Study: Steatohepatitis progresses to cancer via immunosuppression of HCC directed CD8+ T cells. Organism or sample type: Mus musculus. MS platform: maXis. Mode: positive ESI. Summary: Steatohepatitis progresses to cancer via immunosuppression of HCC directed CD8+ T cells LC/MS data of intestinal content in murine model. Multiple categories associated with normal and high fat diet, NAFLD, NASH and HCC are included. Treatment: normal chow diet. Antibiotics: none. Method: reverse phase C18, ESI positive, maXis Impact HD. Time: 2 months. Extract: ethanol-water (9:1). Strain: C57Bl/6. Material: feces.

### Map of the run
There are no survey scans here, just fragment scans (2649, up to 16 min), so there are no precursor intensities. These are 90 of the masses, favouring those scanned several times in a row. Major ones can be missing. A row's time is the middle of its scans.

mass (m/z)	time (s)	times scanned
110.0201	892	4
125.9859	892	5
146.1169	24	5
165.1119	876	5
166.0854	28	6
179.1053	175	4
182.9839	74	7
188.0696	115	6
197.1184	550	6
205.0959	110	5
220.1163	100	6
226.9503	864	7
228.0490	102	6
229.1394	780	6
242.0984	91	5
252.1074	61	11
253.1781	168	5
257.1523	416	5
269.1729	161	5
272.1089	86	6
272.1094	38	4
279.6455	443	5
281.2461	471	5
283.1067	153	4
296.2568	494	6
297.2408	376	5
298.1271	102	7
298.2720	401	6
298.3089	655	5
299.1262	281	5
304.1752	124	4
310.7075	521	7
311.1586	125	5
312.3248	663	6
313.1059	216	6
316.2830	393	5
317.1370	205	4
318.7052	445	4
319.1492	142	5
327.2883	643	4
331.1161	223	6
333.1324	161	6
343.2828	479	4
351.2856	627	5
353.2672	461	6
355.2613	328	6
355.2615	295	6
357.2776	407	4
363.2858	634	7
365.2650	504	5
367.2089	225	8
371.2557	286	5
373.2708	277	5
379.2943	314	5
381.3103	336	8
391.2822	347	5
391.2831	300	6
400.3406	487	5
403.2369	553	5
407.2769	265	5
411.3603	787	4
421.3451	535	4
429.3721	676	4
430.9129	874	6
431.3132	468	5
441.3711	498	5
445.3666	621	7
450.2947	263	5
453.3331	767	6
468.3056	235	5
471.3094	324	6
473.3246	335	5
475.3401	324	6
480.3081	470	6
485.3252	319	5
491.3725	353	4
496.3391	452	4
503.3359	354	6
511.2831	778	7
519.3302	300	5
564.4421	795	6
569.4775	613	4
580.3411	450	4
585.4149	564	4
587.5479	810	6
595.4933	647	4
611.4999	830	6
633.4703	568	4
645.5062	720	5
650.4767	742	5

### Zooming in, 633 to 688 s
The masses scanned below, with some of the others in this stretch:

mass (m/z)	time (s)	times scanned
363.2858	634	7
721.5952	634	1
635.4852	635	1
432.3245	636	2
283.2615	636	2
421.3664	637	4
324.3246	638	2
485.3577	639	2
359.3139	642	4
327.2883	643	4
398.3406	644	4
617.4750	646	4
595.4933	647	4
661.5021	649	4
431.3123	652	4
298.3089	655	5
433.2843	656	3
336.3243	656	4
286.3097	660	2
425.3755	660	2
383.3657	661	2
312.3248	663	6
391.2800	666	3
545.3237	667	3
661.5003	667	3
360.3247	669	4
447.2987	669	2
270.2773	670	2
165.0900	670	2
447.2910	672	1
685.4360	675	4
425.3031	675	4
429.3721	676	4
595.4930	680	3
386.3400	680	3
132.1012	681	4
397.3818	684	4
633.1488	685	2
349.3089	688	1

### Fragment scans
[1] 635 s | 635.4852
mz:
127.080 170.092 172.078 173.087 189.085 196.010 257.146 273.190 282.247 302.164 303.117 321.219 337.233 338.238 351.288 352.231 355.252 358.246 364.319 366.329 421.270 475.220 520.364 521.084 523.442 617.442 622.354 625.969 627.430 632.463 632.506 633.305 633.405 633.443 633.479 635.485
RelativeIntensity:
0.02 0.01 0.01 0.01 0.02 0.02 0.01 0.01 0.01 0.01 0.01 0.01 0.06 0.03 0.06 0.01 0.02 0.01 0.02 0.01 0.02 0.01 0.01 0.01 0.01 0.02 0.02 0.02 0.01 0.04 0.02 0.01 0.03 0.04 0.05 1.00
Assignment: Tentative composition C36H68NaO7+. A better scan would help confirm this.

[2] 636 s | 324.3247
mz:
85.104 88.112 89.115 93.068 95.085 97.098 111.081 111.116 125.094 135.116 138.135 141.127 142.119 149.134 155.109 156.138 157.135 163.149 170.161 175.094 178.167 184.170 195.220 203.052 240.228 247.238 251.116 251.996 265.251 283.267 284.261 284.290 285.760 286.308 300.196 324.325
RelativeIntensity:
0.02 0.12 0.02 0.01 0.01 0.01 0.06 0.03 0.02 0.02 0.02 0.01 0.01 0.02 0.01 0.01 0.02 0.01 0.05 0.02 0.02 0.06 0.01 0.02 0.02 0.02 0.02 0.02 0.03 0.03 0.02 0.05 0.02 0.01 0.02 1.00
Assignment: Tentative composition C21H42NO+. A better scan would help confirm this.

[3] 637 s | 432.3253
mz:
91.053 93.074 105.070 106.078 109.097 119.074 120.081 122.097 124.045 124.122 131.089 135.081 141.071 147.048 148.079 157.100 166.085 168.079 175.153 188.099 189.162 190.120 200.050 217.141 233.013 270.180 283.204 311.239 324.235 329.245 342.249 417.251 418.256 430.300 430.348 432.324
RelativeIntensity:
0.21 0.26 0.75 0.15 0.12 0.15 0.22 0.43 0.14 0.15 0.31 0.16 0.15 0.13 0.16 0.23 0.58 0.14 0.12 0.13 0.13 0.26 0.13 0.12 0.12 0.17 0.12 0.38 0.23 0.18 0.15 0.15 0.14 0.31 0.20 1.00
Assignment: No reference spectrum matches. No confident formula. Small ions: 122.097 C8H12N+, 120.081 C8H10N+, 105.070 C8H9+. Commonly read as 120.081 (phenylalanine immonium), though other structures fit.

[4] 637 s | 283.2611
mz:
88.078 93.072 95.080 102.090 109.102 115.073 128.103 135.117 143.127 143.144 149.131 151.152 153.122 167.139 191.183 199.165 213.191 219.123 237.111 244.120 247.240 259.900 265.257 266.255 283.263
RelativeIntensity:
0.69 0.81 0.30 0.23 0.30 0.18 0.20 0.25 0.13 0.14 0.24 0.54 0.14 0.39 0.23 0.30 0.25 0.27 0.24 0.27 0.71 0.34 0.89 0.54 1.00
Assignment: Tentative composition C18H35O2+. A better scan would help confirm this. Some main peaks are unassigned, so the spectrum may be mixed.

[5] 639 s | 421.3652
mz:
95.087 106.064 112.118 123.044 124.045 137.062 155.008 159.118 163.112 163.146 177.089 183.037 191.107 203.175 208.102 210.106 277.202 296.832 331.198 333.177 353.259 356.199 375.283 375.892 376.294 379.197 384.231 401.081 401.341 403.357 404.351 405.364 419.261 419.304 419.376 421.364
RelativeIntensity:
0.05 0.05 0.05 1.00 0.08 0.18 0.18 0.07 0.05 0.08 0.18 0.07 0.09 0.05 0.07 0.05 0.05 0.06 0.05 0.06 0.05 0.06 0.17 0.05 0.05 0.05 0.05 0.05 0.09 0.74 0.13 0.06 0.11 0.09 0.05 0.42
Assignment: Likely formula C27H48O3 ([M+H]+, ion C27H49O3+). Estimated probability 0.90.
Annotated peaks:
- 421.364: C27H49O3+ (precursor)
- 403.357: C27H47O2+ (H2O lost)
- 191.107: C12H15O2+
- 177.089: C11H13O2+
- 163.146: C12H19+
- 163.112: C11H15O+
- 123.044: C7H7O2+
- 95.087: C7H11+

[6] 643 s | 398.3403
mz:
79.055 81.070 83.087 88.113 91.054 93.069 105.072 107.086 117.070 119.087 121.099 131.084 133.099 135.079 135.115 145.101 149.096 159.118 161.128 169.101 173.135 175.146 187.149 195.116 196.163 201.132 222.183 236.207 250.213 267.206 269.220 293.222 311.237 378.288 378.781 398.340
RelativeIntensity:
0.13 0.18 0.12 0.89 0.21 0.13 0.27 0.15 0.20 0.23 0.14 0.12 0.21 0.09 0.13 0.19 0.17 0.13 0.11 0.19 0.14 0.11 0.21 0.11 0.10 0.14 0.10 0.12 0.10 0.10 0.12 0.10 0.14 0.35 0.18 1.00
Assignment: Ion formula C27H44NO+; adduct and structure open. Estimated probability 0.91.
Annotated peaks:
- 398.340: C27H44NO+ (precursor)
- 311.237: C22H31O+ (C5H13N lost)
- 222.183: C14H24NO+ (C13H20 lost)
- 195.116: C15H15+
- 187.149: C14H19+
- 175.146: C13H19+
- 169.101: C13H13+
- 149.096: C10H13O+
- 145.101: C11H13+
- 135.115: C10H15+
- 135.079: C9H11O+
- 133.099: C10H13+
- 131.084: C10H11+
- 121.099: C9H13+
- 117.070: C9H9+
- 107.086: C8H11+
- 93.069: C7H9+
- 91.054: C7H7+
- 88.113: C5H14N+
- 81.070: C6H9+
- 79.055: C6H7+
Chance of each structure for C27H43NO [M+H]+:
- amylamine-C22:6, CCC=CCC=CCC=CCC=CCC=CCC=CCCC(=O)NCCCCC, p=17%
- something else, p=83%

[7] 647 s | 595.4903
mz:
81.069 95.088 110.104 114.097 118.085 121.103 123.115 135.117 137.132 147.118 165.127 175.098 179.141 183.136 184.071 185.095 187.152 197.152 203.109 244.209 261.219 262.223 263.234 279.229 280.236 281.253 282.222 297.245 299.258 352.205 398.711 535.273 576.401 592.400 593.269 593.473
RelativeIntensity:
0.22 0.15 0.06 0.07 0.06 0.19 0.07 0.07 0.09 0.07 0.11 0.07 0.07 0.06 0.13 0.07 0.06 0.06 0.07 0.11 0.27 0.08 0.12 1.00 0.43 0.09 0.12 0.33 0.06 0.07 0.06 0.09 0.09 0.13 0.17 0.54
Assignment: Ion formula C36H67O6+; adduct and structure open. Estimated probability 0.93.
Annotated peaks:
- 299.258: C18H35O3+
- 279.229: C18H31O2+
- 263.234: C18H31O+
- 261.219: C18H29O+
- 197.152: C12H21O2+
- 185.095: C13H13O+
- 183.136: C11H19O2+
- 179.141: C12H19O+
- 165.127: C11H17O+
- 137.132: C10H17+
- 135.117: C10H15+
- 123.115: C9H15+
- 81.069: C6H9+

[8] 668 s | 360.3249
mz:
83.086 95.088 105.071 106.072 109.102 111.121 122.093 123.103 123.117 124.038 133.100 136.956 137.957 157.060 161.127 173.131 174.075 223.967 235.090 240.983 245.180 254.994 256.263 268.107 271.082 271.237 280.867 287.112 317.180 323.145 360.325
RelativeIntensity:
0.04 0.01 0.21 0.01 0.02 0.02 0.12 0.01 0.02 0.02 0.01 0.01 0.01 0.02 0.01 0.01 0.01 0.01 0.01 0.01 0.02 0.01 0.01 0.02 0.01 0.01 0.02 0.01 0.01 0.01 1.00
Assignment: Ion formula C24H42NO+; adduct and structure open. Estimated probability 0.97.
Annotated peaks:
- 360.325: C24H42NO+ (precursor)
- 256.263: C16H34NO+ (C8H8 lost)
- 123.117: C9H15+
- 109.102: C8H13+
- 105.071: C8H9+
- 83.086: C6H11+

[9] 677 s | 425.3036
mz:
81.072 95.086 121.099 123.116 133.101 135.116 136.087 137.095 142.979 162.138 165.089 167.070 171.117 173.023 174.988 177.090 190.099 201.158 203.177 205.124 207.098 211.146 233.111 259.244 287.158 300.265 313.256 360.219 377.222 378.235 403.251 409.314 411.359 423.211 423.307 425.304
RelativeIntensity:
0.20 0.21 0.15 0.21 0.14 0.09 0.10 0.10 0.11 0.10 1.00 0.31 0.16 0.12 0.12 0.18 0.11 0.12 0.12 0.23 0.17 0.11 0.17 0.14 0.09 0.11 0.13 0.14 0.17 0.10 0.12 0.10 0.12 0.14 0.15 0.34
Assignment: Tentative composition C28H41O3+. A better scan would help confirm this. Estimated probability 0.84.
Annotated peaks:
- 425.304: C28H41O3+ (precursor)
- 211.146: C16H19+
- 203.177: C15H23+
- 177.090: C11H13O2+
- 171.117: C13H15+
- 167.070: C9H11O3+
- 165.089: C10H13O2+
- 137.095: C9H13O+
- 135.116: C10H15+
- 133.101: C10H13+
- 123.116: C9H15+
- 121.099: C9H13+
- 95.086: C7H11+
Chance of each structure for C28H40O3 [M+H]+:
- CCCCCCCc1ccc(-c2ccc(C(=O)OC(C)(C)CCC(C)(C)O)cc2)cc1, p=11%
- something else, p=89%

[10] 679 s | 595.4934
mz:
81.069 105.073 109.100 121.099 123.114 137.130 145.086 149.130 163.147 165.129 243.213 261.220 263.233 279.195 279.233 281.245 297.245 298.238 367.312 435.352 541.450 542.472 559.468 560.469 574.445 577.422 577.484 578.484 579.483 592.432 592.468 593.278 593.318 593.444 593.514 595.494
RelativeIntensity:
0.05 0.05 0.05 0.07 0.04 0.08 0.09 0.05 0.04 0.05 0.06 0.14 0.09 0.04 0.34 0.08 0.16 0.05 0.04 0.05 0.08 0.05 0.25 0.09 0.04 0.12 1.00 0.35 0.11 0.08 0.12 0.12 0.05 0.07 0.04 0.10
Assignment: Tentative composition C36H67O6+. A better scan would help confirm this. Estimated probability 0.87.
Annotated peaks:
- 595.494: C36H67O6+ (precursor)
- 577.484: C36H65O5+ (H2O lost)
- 559.468: C36H63O4+ (2 H2O lost)
- 281.245: C18H33O2+
- 261.220: C18H29O+
- 145.086: C7H13O3+
- 121.099: C9H13+
- 109.100: C8H13+
- 81.069: C6H9+

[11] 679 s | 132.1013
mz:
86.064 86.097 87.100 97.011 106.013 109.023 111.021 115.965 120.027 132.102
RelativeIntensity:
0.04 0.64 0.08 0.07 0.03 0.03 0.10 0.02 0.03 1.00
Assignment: [M+H]+ of C6H13NO2; a weak lead is Leucine, CC(C)CC(N)C(=O)O or something close to it. Estimated probability 0.53. Likely class: Carboxylic acids and derivatives. A better scan would help confirm this.
Annotated peaks:
- 132.102: C6H14NO2+ (precursor)
- 86.097: C5H12N+ (CH2O2 lost)

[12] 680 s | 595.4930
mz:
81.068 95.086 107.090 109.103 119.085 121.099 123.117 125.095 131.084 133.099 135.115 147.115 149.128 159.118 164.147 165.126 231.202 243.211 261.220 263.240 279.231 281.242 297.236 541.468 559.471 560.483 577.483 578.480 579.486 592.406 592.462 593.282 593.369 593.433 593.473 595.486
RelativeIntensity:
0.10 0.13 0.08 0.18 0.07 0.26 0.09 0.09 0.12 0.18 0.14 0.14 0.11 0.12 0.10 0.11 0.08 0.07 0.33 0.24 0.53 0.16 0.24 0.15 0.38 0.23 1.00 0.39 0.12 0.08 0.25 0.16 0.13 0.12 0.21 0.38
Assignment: Likely formula C36H66O6 ([M+H]+, ion C36H67O6+). Estimated probability 0.77.
Annotated peaks:
- 595.486: C36H67O6+ (precursor)
- 577.483: C36H65O5+ (H2O lost)
- 559.471: C36H63O4+ (2 H2O lost)
- 279.231: C18H31O2+
- 261.220: C18H29O+
- 243.211: C18H27+
- 165.126: C11H17O+
- 147.115: C11H15+
- 135.115: C10H15+
- 131.084: C10H11+
- 125.095: C8H13O+
- 123.117: C9H15+
- 121.099: C9H13+
- 119.085: C9H11+
- 95.086: C7H11+
- 81.068: C6H9+

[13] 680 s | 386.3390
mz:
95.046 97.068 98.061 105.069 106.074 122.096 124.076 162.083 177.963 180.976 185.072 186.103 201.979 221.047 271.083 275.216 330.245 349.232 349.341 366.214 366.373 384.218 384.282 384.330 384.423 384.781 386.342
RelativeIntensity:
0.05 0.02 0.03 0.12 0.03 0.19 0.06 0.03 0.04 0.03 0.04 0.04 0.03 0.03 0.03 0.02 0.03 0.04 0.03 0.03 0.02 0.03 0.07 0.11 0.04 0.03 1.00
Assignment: Tentative composition C26H44NO+.

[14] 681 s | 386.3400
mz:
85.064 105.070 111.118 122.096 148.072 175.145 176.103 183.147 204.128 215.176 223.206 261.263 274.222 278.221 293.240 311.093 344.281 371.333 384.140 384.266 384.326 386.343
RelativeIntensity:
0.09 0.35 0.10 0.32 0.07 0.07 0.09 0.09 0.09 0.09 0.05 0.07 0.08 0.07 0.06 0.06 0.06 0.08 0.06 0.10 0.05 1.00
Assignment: Ion formula C26H44NO+; adduct and structure open.

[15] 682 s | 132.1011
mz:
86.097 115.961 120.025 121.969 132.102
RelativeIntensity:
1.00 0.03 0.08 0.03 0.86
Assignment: [M+H]+ of C6H13NO2; a weak lead is Leucine, CC(C)CC(N)C(=O)O or something close to it. Estimated probability 0.51. Likely class: Carboxylic acids and derivatives.
Annotated peaks:
- 132.102: C6H14NO2+ (precursor)
- 86.097: C5H12N+ (CH2O2 lost)

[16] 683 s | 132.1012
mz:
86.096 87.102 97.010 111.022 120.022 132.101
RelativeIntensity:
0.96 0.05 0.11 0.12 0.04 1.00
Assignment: Likely formula C6H13NO2 ([M+H]+, ion C6H14NO2+). Estimated probability 0.93. Likely class: Carboxylic acids and derivatives. A better scan would help confirm this.
Annotated peaks:
- 132.101: C6H14NO2+ (precursor)
- 86.096: C5H12N+ (CH2O2 lost)
Chance of each structure for C6H13NO2 [M+H]+:
- Leucine, CC(C)CC(N)C(=O)O, p=47%
- Isoleucine, CCC(C)C(N)C(=O)O, p=6%
- something else, p=47%

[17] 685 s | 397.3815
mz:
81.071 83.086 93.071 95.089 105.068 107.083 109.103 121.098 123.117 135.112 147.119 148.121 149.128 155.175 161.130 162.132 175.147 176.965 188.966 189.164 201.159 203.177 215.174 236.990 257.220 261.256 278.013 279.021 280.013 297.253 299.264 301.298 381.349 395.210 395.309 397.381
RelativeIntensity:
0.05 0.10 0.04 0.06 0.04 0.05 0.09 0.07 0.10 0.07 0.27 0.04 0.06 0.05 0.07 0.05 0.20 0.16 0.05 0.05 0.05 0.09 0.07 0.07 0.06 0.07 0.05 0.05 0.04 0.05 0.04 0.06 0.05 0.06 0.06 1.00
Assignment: Tentative composition C29H49+.

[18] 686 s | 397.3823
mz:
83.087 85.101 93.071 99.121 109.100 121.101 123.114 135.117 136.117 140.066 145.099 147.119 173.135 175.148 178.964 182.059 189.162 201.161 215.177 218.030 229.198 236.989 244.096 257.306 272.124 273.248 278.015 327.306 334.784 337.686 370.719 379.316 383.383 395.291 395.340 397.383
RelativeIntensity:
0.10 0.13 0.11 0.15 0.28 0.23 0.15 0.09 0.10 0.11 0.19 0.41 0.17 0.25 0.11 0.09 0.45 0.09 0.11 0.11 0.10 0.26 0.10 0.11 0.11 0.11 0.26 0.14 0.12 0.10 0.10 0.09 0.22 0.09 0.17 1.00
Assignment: Tentative composition C29H49+.

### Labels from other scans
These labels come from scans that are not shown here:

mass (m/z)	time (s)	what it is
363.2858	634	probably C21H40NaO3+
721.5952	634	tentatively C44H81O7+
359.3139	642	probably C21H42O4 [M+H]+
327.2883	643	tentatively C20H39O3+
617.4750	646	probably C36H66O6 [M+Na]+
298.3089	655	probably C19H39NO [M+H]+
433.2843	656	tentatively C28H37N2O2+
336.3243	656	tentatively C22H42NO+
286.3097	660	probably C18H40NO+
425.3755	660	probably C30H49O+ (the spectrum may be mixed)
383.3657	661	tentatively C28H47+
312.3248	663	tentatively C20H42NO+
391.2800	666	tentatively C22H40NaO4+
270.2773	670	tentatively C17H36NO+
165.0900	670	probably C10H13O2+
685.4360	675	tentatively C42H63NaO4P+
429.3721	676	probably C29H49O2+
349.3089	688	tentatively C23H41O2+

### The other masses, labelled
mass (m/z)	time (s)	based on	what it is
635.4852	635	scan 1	tentatively C36H68NaO7+
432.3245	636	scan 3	no label
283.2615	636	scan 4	tentatively C18H35O2+ (the spectrum may be mixed)
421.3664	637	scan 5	probably C27H48O3 [M+H]+
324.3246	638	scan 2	tentatively C21H42NO+
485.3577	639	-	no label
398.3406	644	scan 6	C27H44NO+
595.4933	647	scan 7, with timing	probably [M+H]+ of the molecule that gives 617.4750 (C36H66O6)
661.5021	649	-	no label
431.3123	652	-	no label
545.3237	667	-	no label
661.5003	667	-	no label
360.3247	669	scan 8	C24H42NO+
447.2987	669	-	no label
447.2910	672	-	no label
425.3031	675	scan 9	tentatively C28H41O3+
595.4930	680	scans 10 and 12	probably C36H66O6 [M+H]+
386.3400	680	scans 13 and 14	tentatively C26H44NO+
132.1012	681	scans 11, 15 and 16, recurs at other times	tentatively Leucine or an isomer, C6H13NO2 [M+H]+ (perhaps background, or a peak's tail)
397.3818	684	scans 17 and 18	tentatively C29H49+
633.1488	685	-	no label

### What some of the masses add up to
- At 646 s, 2 masses probably come from one molecule, C36H66O6: 617.4750 [M+Na]+ and 595.4933 [M+H]+.